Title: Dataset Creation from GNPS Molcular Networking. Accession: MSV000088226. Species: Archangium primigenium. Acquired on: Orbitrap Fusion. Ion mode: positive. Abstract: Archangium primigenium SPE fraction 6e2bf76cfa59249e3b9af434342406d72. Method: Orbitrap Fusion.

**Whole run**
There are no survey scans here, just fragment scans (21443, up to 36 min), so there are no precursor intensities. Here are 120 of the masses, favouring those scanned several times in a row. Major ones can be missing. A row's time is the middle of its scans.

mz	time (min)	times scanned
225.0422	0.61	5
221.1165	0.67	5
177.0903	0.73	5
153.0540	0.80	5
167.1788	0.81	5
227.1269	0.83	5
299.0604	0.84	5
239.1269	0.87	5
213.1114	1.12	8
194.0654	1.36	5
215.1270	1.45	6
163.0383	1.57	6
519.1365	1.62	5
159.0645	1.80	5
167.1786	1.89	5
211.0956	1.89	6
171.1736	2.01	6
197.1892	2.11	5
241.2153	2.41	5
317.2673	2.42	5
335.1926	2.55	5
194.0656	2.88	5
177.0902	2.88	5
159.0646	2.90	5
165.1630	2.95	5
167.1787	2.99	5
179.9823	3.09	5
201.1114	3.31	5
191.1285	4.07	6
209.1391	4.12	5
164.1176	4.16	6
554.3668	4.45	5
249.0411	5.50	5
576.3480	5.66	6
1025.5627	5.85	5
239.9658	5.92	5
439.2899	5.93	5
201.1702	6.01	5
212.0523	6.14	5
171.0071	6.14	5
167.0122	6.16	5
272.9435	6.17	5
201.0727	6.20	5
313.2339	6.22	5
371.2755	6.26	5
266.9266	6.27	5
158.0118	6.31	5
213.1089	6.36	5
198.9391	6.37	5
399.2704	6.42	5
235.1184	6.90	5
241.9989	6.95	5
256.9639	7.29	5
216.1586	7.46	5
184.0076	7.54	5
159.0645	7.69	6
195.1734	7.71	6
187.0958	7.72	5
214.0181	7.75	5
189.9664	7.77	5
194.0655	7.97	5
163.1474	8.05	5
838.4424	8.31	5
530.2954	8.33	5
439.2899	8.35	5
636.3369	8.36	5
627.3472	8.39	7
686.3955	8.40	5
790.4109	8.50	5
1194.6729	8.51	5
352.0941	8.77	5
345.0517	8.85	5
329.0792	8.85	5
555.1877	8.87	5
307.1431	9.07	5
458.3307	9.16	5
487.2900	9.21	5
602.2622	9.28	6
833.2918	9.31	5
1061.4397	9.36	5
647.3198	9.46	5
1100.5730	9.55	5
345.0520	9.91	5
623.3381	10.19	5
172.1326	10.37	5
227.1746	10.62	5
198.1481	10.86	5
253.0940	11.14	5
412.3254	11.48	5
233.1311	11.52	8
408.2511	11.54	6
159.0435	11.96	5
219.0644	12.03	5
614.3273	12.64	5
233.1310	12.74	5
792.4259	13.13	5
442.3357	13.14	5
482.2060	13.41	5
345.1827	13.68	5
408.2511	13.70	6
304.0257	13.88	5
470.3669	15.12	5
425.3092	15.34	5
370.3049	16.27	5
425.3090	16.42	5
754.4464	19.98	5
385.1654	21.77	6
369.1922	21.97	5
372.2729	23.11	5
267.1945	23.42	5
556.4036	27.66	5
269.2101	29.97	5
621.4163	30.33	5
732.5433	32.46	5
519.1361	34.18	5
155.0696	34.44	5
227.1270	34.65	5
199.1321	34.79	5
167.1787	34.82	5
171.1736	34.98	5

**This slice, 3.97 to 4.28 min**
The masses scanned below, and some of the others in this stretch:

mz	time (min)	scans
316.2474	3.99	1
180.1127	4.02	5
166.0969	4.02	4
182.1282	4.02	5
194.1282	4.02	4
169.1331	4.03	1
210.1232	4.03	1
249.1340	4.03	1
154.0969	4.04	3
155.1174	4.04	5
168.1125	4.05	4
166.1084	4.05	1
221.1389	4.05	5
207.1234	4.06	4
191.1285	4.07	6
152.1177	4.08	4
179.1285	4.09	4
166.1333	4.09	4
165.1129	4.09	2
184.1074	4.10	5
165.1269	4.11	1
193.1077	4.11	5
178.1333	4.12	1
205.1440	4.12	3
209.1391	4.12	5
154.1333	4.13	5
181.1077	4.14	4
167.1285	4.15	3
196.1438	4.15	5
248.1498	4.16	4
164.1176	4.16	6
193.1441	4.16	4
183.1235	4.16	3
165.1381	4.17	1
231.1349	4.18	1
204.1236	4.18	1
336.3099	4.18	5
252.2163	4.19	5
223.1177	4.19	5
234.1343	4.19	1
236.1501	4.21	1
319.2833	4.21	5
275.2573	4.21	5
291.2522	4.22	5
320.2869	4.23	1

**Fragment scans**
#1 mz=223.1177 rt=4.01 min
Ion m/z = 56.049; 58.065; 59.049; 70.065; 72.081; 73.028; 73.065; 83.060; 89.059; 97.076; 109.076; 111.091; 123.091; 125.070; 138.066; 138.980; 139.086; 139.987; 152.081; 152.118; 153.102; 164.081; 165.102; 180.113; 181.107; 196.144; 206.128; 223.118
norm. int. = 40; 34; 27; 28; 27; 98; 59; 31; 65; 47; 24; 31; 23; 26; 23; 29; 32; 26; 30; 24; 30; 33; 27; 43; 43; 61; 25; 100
Likely formula C10H14N4O2 ([M+H]+, ion C10H15N4O2+). A better scan would help confirm this. (p = 0.79).
Annotated peaks:
- 223.118: C10H15N4O2+ (precursor)
- 181.107: C8H13N4O+ (loss of C2H2O)
- 180.113: C9H14N3O+ (loss of HNCO)
- 165.102: C9H13N2O+ (loss of CH2N2O)
- 164.081: C8H10N3O+ (loss of C2H5NO)
- 153.102: C8H13N2O+ (loss of C2H2N2O)
- 152.118: C8H14N3+ (loss of C2HNO2)
- 152.081: C7H10N3O+ (loss of C3H5NO)
- 139.086: C7H11N2O+ (loss of C3H4N2O)
- 138.066: C6H8N3O+ (loss of C4H7NO)
- 125.070: C6H9N2O+ (loss of C4H6N2O)
- 123.091: C7H11N2+
- 111.091: C6H11N2+
- 109.076: C6H9N2+
- 97.076: C5H9N2+
- 83.060: C4H7N2+
- 73.065: C4H9O+
- 73.028: C3H5O2+
- 72.081: C4H10N+
- 70.065: C4H8N+
- 59.049: C3H7O+
- 58.065: C3H8N+
- 56.049: C3H6N+

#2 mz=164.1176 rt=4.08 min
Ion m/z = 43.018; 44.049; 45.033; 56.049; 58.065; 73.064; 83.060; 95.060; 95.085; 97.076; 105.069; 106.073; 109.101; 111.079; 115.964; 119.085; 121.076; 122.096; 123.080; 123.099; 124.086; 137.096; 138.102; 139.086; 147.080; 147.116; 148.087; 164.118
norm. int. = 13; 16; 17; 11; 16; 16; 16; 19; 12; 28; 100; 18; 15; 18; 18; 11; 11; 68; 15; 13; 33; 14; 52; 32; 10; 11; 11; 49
Ion formula probably C9H14N3+. (p = 0.57).
Annotated peaks:
- 164.118: C9H14N3+ (precursor)
- 148.087: C8H10N3+ (loss of CH4)
- 138.102: C7H12N3+ (loss of C2H2)
- 124.086: C6H10N3+ (loss of C3H4)
- 122.096: C8H12N+ (loss of CH2N2)
- 121.076: C7H9N2+ (loss of C2H5N)
- 109.101: C8H13+ (loss of CHN3)
- 105.069: C8H9+ (loss of CH5N3)
- 97.076: C5H9N2+ (loss of C4H5N)
- 95.085: C7H11+ (loss of C2H3N3)
- 95.060: C5H7N2+ (loss of C4H7N)
- 83.060: C4H7N2+ (loss of C5H7N)
- 58.065: C3H8N+
- 56.049: C3H6N+
- 44.049: C2H6N+

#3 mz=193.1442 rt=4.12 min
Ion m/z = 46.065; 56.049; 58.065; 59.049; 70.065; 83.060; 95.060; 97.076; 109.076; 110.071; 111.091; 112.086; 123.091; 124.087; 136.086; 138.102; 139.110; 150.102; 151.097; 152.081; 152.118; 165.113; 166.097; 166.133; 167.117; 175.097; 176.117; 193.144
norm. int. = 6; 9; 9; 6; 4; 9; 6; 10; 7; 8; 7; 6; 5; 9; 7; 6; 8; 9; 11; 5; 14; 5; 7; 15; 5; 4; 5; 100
Ion formula probably C10H17N4+. (p = 0.81).
Annotated peaks:
- 193.144: C10H17N4+ (precursor)
- 176.117: C10H14N3+ (loss of NH3)
- 166.133: C9H16N3+ (loss of HCN)
- 165.113: C8H13N4+ (loss of C2H4)
- 152.118: C8H14N3+ (loss of C2H3N)
- 151.097: C7H11N4+ (loss of C3H6)
- 150.102: C8H12N3+ (loss of C2H5N)
- 138.102: C7H12N3+ (loss of C3H5N)
- 136.086: C7H10N3+ (loss of C3H7N)
- 124.087: C6H10N3+ (loss of C4H7N)
- 123.091: C7H11N2+ (loss of C3H6N2)
- 112.086: C5H10N3+ (loss of C5H7N)
- 111.091: C6H11N2+ (loss of C4H6N2)
- 110.071: C5H8N3+ (loss of C5H9N)
- 109.076: C6H9N2+ (loss of C4H8N2)
- 97.076: C5H9N2+ (loss of C5H8N2)
- 95.060: C5H7N2+ (loss of C5H10N2)
- 83.060: C4H7N2+
- 70.065: C4H8N+
- 58.065: C3H8N+
- 56.049: C3H6N+
- 46.065: C2H8N+

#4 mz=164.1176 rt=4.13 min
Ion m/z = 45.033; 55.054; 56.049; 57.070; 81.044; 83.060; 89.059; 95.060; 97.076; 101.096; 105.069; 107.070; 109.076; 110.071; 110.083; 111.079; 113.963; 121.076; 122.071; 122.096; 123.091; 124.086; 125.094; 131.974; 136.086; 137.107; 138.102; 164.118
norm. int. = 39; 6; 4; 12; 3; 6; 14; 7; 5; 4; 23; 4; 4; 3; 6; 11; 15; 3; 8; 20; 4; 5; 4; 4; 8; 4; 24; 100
Ion formula probably C9H14N3+. A better scan would help confirm this. (p = 0.79).
Annotated peaks:
- 164.118: C9H14N3+ (precursor)
- 138.102: C7H12N3+ (loss of C2H2)
- 137.107: C8H13N2+ (loss of HCN)
- 136.086: C7H10N3+ (loss of C2H4)
- 124.086: C6H10N3+ (loss of C3H4)
- 123.091: C7H11N2+ (loss of C2H3N)
- 122.096: C8H12N+ (loss of CH2N2)
- 122.071: C6H8N3+ (loss of C3H6)
- 121.076: C7H9N2+ (loss of C2H5N)
- 110.071: C5H8N3+ (loss of C4H6)
- 109.076: C6H9N2+ (loss of C3H5N)
- 105.069: C8H9+ (loss of CH5N3)
- 97.076: C5H9N2+ (loss of C4H5N)
- 95.060: C5H7N2+ (loss of C4H7N)
- 83.060: C4H7N2+ (loss of C5H7N)
- 81.044: C4H5N2+ (loss of C5H9N)
- 57.070: C4H9+
- 56.049: C3H6N+
- 55.054: C4H7+

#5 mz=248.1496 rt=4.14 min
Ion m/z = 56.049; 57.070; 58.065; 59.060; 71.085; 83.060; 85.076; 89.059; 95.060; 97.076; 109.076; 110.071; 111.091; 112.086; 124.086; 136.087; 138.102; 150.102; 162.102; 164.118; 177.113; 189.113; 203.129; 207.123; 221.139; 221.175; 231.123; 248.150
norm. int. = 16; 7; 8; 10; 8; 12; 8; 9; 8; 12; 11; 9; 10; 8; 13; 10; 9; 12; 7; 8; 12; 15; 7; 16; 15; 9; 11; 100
Ion formula probably C12H18N5O+. This ion alone may not settle the call. (p = 0.79).
Annotated peaks:
- 248.150: C12H18N5O+ (precursor)
- 231.123: C12H15N4O+ (loss of NH3)
- 207.123: C10H15N4O+ (loss of C2H3N)
- 203.129: C11H15N4+ (loss of CH3NO)
- 189.113: C10H13N4+ (loss of C2H5NO)
- 164.118: C9H14N3+ (loss of C3H4N2O)
- 162.102: C9H12N3+ (loss of C3H6N2O)
- 150.102: C8H12N3+ (loss of C4H6N2O)
- 138.102: C7H12N3+
- 136.087: C7H10N3+
- 124.086: C6H10N3+
- 112.086: C5H10N3+
- 111.091: C6H11N2+
- 110.071: C5H8N3+
- 109.076: C6H9N2+
- 97.076: C5H9N2+
- 95.060: C5H7N2+
- 85.076: C4H9N2+
- 83.060: C4H7N2+
- 71.085: C5H11+
- 59.060: C2H7N2+
- 58.065: C3H8N+
- 57.070: C4H9+
- 56.049: C3H6N+

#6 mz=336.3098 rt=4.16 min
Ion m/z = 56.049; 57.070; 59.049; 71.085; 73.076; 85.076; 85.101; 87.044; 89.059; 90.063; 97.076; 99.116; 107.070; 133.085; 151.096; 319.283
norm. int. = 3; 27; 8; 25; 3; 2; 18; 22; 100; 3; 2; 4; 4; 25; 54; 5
Likely Triethylene Glycol Monododecyl Ether, CCCCCCCCCCCCOCCOCCOCCO or a close isomer (C18H38O4, [M+NH4]+). (p = 0.90). Class: Organooxygen compounds.
Annotated peaks:
- 319.283: C18H39O4+ (loss of NH3)
- 151.096: C6H15O4+
- 107.070: C4H11O3+
- 87.044: C4H7O2+
- 85.101: C6H13+
- 71.085: C5H11+
- 59.049: C3H7O+
- 57.070: C4H9+
Possible structures for C18H38O4 [M+NH4]+ (probability):
- Triethylene Glycol Monododecyl Ether, CCCCCCCCCCCCOCCOCCOCCO, p=34%
- 2-[2-[2-(10-methylundecoxy)ethoxy]ethoxy]ethanol, CC(C)CCCCCCCCCOCCOCCOCCO, p=6%
- 2-[2-[2-(3-methylundecoxy)ethoxy]ethoxy]ethanol, CCCCCCCCC(C)CCOCCOCCOCCO, p=5%
- 2-[2-[2-(9-methylundecoxy)ethoxy]ethoxy]ethanol, CCC(C)CCCCCCCCOCCOCCOCCO, p=4%
- 2-[2-[2-(5-methylundecoxy)ethoxy]ethoxy]ethanol, CCCCCCC(C)CCCCOCCOCCOCCO, p=3%
- something else, p=48%

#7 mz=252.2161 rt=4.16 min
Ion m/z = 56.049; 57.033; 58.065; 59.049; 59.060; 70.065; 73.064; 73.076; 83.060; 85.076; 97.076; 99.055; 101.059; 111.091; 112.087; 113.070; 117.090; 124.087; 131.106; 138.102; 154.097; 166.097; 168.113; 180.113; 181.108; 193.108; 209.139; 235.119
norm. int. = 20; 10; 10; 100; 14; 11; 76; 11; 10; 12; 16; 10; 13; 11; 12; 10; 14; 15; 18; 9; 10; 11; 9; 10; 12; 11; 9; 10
Likely formula C12H26O4 ([M+NH4]+, ion C12H30NO4+). (p = 0.89). Class: Organooxygen compounds. A better scan would help confirm this.
Annotated peaks:
- 131.106: C7H15O2+
- 117.090: C6H13O2+
- 101.059: C5H9O2+
- 73.064: C4H9O+
- 59.049: C3H7O+
- 57.033: C3H5O+

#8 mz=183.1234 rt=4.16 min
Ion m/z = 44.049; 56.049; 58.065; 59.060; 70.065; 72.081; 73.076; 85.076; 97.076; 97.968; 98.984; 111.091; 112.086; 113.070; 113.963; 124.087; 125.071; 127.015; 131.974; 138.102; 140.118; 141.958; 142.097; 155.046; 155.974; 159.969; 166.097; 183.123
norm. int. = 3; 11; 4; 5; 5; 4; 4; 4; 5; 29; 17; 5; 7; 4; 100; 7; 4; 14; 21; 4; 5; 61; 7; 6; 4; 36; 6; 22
Likely formula C8H14N4O ([M+H]+, ion C8H15N4O+). Some main peaks are unassigned, so the spectrum may be mixed.

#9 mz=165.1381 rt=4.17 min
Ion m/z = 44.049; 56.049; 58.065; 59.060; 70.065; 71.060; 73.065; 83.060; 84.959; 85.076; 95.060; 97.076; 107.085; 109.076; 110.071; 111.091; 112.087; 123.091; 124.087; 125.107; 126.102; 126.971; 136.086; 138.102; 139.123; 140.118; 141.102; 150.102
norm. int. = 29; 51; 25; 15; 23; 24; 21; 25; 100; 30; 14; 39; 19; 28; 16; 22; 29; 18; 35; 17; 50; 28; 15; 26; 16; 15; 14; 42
Ion formula probably C10H17N2+. This spectrum alone may not be enough to confirm it. Some main peaks are unassigned, so the spectrum may be mixed.

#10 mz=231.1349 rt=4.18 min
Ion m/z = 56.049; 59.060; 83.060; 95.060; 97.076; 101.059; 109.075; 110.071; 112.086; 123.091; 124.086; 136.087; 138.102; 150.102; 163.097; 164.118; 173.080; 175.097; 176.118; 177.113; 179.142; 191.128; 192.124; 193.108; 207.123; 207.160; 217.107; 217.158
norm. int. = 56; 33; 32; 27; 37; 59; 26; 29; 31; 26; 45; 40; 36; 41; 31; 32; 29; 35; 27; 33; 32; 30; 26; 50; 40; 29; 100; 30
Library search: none. No confident formula. Fragments with one fitting formula: 173.080 C8H13O4+, 164.118 C9H14N3+, 163.097 C8H11N4+, 150.102 C8H12N3+, 138.102 C7H12N3+, 136.087 C7H10N3+, 124.086 C6H10N3+, 123.091 C7H11N2+, 112.086 C5H10N3+, 110.071 C5H8N3+, 109.075 C6H9N2+, 101.059 C5H9O2+, 97.076 C5H9N2+, 95.060 C5H7N2+, 83.060 C4H7N2+, 59.060 C2H7N2+, 56.049 C3H6N+. Often a marker: 110.071 (histidine immonium); isomers are possible.

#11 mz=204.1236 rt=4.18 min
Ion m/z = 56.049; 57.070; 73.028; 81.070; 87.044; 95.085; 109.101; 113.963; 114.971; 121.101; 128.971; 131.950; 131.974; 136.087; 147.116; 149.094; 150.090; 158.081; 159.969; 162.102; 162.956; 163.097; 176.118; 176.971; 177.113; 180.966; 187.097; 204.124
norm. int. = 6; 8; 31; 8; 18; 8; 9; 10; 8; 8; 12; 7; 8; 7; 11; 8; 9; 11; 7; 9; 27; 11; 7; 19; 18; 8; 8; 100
Ion formula probably C10H14N5+. This spectrum alone may not be enough to confirm it.

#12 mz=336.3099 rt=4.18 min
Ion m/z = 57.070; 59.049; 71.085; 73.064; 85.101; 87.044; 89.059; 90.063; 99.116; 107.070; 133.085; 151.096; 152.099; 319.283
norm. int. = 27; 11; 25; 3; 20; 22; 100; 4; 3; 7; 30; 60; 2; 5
Triethylene Glycol Monododecyl Ether, CCCCCCCCCCCCOCCOCCOCCO or a close isomer (C18H38O4, [M+NH4]+). (p = 0.91).
Annotated peaks:
- 319.283: C18H39O4+ (loss of NH3)
- 151.096: C6H15O4+
- 107.070: C4H11O3+
- 87.044: C4H7O2+
- 85.101: C6H13+
- 71.085: C5H11+
- 59.049: C3H7O+
- 57.070: C4H9+
Possible structures for C18H38O4 [M+NH4]+ (probability):
- Triethylene Glycol Monododecyl Ether, CCCCCCCCCCCCOCCOCCOCCO, p=35%
- 2-[2-[2-(10-methylundecoxy)ethoxy]ethoxy]ethanol, CC(C)CCCCCCCCCOCCOCCOCCO, p=6%
- 2-[2-[2-(3-methylundecoxy)ethoxy]ethoxy]ethanol, CCCCCCCCC(C)CCOCCOCCOCCO, p=5%
- 2-[2-[2-(9-methylundecoxy)ethoxy]ethoxy]ethanol, CCC(C)CCCCCCCCOCCOCCOCCO, p=4%
- 2-[2-[2-(5-methylundecoxy)ethoxy]ethoxy]ethanol, CCCCCCC(C)CCCCOCCOCCOCCO, p=3%
- something else, p=47%

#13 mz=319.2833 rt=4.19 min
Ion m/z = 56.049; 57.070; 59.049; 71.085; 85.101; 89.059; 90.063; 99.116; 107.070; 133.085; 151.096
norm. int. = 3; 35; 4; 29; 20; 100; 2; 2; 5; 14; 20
Level 2: Triethylene Glycol Monododecyl Ether | C18H38O4 | [M+H]+ | C(C)CCCCCCCCCCOCCOCCOCCO Chain, branch and double-bond positions are not determined.
Annotated peaks:
- 151.096: C6H15O4+
- 107.070: C4H11O3+
- 99.116: C7H15+
- 85.101: C6H13+
- 71.085: C5H11+
- 57.070: C4H9+

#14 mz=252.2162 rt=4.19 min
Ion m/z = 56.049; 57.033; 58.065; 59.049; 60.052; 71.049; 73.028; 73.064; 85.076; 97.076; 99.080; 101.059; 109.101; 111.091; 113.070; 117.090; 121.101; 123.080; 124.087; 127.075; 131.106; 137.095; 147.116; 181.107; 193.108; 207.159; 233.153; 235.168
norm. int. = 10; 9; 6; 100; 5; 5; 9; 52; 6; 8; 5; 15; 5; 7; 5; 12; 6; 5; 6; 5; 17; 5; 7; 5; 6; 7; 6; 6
Likely formula C12H26O4 ([M+NH4]+, ion C12H30NO4+). (p = 0.91). Class: Organooxygen compounds.
Annotated peaks:
- 207.159: C10H23O4+ (loss of C2H7N)
- 137.095: C9H13O+
- 131.106: C7H15O2+
- 127.075: C7H11O2+
- 123.080: C8H11O+
- 121.101: C9H13+
- 117.090: C6H13O2+
- 109.101: C8H13+
- 101.059: C5H9O2+
- 99.080: C6H11O+
- 73.064: C4H9O+
- 73.028: C3H5O2+
- 71.049: C4H7O+
- 59.049: C3H7O+
- 57.033: C3H5O+

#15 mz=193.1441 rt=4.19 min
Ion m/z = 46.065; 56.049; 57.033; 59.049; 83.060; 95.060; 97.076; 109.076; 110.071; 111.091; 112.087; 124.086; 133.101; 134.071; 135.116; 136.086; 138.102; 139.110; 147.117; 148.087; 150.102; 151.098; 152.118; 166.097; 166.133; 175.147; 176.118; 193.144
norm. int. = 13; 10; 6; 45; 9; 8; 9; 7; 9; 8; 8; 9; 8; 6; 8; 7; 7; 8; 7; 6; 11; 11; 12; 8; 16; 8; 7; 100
Likely formula C10H16N4 ([M+H]+, ion C10H17N4+). A better scan would help confirm this. (p = 0.75).
Annotated peaks:
- 193.144: C10H17N4+ (precursor)
- 176.118: C10H14N3+ (loss of NH3)
- 166.133: C9H16N3+ (loss of HCN)
- 152.118: C8H14N3+ (loss of C2H3N)
- 151.098: C7H11N4+ (loss of C3H6)
- 150.102: C8H12N3+ (loss of C2H5N)
- 148.087: C8H10N3+ (loss of C2H7N)
- 138.102: C7H12N3+ (loss of C3H5N)
- 136.086: C7H10N3+ (loss of C3H7N)
- 134.071: C7H8N3+ (loss of C3H9N)
- 124.086: C6H10N3+ (loss of C4H7N)
- 112.087: C5H10N3+ (loss of C5H7N)
- 111.091: C6H11N2+ (loss of C4H6N2)
- 110.071: C5H8N3+ (loss of C5H9N)
- 109.076: C6H9N2+ (loss of C4H8N2)
- 97.076: C5H9N2+ (loss of C5H8N2)
- 95.060: C5H7N2+ (loss of C5H10N2)
- 83.060: C4H7N2+
- 56.049: C3H6N+
- 46.065: C2H8N+

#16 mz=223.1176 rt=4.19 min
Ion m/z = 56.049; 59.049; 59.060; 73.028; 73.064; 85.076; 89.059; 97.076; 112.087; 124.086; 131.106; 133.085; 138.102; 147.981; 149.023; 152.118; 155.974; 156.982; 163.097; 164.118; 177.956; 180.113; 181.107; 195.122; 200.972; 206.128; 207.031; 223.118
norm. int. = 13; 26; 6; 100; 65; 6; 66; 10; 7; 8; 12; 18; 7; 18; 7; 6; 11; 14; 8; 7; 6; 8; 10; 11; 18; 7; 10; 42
Likely formula C9H18O6 ([M+H]+, ion C9H19O6+). (p = 0.94).
Annotated peaks:
- 223.118: C9H19O6+ (precursor)
- 195.122: C8H19O5+ (loss of CO)
- 181.107: C7H17O5+ (loss of C2H2O)
- 133.085: C6H13O3+ (loss of C3H6O3)
- 131.106: C7H15O2+ (loss of C2H4O4)
- 89.059: C4H9O2+
- 73.064: C4H9O+
- 73.028: C3H5O2+
- 59.049: C3H7O+
Possible structures for C9H18O6 [M+H]+ (probability):
- 2-[2-[2-(2-hydroxyethoxy)ethoxy]ethoxy]ethyl formate, O=COCCOCCOCCOCCO, p=50%
- something else, p=50%

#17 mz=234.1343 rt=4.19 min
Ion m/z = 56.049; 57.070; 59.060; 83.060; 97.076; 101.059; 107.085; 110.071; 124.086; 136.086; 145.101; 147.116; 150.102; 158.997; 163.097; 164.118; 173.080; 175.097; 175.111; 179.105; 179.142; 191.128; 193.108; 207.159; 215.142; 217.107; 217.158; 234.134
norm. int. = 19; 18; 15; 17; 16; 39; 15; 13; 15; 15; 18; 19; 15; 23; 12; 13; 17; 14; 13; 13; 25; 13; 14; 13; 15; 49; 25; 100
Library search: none. No confident formula. Mass differences fit NH3 to 217.107, HNCO to 191.128. Fragments with one fitting formula: 173.080 C8H13O4+, 164.118 C9H14N3+, 163.097 C8H11N4+, 150.102 C8H12N3+, 136.086 C7H10N3+, 124.086 C6H10N3+, 110.071 C5H8N3+, 101.059 C5H9O2+, 97.076 C5H9N2+, 83.060 C4H7N2+, 59.060 C2H7N2+, 57.070 C4H9+, 56.049 C3H6N+. Often a marker: 110.071 (histidine immonium); isomers are possible.

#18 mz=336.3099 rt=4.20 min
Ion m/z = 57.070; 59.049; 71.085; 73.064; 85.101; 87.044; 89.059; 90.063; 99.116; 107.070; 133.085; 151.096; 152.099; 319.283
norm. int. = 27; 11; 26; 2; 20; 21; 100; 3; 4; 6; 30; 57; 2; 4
Triethylene Glycol Monododecyl Ether, CCCCCCCCCCCCOCCOCCOCCO or a close isomer (C18H38O4, [M+NH4]+). (p = 0.91).
Annotated peaks:
- 319.283: C18H39O4+ (loss of NH3)
- 151.096: C6H15O4+
- 107.070: C4H11O3+
- 87.044: C4H7O2+
- 85.101: C6H13+
- 71.085: C5H11+
- 59.049: C3H7O+
- 57.070: C4H9+
Possible structures for C18H38O4 [M+NH4]+ (probability):
- Triethylene Glycol Monododecyl Ether, CCCCCCCCCCCCOCCOCCOCCO, p=35%
- 2-[2-[2-(10-methylundecoxy)ethoxy]ethoxy]ethanol, CC(C)CCCCCCCCCOCCOCCOCCO, p=6%
- 2-[2-[2-(3-methylundecoxy)ethoxy]ethoxy]ethanol, CCCCCCCCC(C)CCOCCOCCOCCO, p=5%
- 2-[2-[2-(9-methylundecoxy)ethoxy]ethoxy]ethanol, CCC(C)CCCCCCCCOCCOCCOCCO, p=4%
- 2-[2-[2-(5-methylundecoxy)ethoxy]ethoxy]ethanol, CCCCCCC(C)CCCCOCCOCCOCCO, p=3%
- something else, p=47%

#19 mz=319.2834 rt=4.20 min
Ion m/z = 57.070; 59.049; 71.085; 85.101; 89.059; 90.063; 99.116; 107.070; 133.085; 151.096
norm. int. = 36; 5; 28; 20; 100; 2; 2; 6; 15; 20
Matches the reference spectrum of Triethylene Glycol Monododecyl Ether. Formula C18H38O4, ion [M+H]+, structure CCCCCCCCCCCCOCCOCCOCCO. Branching and double-bond position are not determined by this spectrum.
Annotated peaks:
- 151.096: C6H15O4+
- 107.070: C4H11O3+
- 99.116: C7H15+
- 85.101: C6H13+
- 71.085: C5H11+
- 57.070: C4H9+

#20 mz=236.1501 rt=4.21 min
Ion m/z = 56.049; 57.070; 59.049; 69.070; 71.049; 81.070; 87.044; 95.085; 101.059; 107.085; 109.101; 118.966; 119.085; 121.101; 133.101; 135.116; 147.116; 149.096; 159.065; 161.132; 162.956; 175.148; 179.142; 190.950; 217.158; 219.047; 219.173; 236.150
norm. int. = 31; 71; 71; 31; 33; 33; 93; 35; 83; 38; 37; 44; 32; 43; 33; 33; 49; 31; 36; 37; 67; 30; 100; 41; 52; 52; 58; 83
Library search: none. No confident formula. Fragments with one fitting formula: 161.132 C12H17+, 101.059 C5H9O2+, 87.044 C4H7O2+, 71.049 C4H7O+, 69.070 C5H9+, 59.049 C3H7O+, 57.070 C4H9+, 56.049 C3H6N+.

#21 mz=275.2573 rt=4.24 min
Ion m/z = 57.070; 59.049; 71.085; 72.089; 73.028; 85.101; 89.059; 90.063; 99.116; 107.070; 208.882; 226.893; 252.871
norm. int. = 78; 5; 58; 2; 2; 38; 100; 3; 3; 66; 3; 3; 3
Likely 2-(2-dodecoxyethoxy)ethanol, CCCCCCCCCCCCOCCOCCO or a close isomer (C16H34O3, [M+H]+). (p = 0.77).
Annotated peaks:
- 107.070: C4H11O3+
- 85.101: C6H13+
- 71.085: C5H11+
- 59.049: C3H7O+
- 57.070: C4H9+

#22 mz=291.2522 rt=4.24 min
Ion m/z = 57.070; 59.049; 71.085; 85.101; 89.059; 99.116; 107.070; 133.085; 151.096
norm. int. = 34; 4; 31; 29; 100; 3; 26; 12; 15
Tentatively 2-[2-(2-decoxyethoxy)ethoxy]ethanol, CCCCCCCCCCOCCOCCOCCO or a related isomer (C16H34O4, [M+H]+). (p = 0.55).
Annotated peaks:
- 151.096: C6H15O4+
- 107.070: C4H11O3+
- 85.101: C6H13+
- 71.085: C5H11+
- 57.070: C4H9+

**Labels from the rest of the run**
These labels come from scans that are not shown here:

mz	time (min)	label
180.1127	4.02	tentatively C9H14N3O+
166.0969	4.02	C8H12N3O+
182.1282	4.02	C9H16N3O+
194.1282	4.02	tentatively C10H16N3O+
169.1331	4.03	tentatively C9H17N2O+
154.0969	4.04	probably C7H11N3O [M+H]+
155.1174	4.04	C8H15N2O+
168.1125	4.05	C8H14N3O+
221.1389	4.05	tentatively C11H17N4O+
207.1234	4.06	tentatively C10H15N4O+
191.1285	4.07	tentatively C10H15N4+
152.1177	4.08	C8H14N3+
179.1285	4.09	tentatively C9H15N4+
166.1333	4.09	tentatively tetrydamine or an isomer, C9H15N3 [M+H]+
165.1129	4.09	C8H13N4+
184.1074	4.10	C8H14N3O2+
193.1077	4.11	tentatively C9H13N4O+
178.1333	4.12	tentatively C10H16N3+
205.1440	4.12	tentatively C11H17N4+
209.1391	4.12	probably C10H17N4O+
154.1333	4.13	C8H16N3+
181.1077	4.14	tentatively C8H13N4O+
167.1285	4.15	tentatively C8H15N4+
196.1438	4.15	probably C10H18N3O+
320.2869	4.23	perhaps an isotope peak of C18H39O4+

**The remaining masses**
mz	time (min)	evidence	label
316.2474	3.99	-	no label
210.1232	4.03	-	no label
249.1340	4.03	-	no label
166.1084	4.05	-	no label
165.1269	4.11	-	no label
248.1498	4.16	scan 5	tentatively C12H18N5O+
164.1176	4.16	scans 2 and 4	tentatively C9H14N3+
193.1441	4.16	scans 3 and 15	probably C10H16N4 [M+H]+
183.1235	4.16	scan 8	probably C8H14N4O [M+H]+ (the spectrum may be mixed)
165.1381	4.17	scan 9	tentatively C10H17N2+ (the spectrum may be mixed)
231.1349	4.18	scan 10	no label
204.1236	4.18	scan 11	tentatively C10H14N5+
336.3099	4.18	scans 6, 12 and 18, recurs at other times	likely Triethylene Glycol Monododecyl Ether or an isomer, C18H38O4 [M+NH4]+, usually a lab contaminant (perhaps background, or a peak's tail)
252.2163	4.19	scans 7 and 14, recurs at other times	probably C12H26O4 [M+NH4]+ (perhaps background, or a peak's tail)
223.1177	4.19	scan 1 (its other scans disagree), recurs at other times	probably C10H14N4O2 [M+H]+ (perhaps background, or a peak's tail)
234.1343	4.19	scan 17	no label
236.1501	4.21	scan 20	no label
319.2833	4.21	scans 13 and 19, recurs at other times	putatively Triethylene Glycol Monododecyl Ether or an isomer, C18H38O4 [M+H]+, usually a lab contaminant (perhaps background, or a peak's tail)
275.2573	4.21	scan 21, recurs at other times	likely 2-(2-dodecoxyethoxy)ethanol or an isomer, C16H34O3 [M+H]+, usually a lab contaminant (perhaps background, or a peak's tail)
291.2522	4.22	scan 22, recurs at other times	tentatively 2-[2-(2-decoxyethoxy)ethoxy]ethanol or an isomer, C16H34O4 [M+H]+, usually a lab contaminant (perhaps background, or a peak's tail)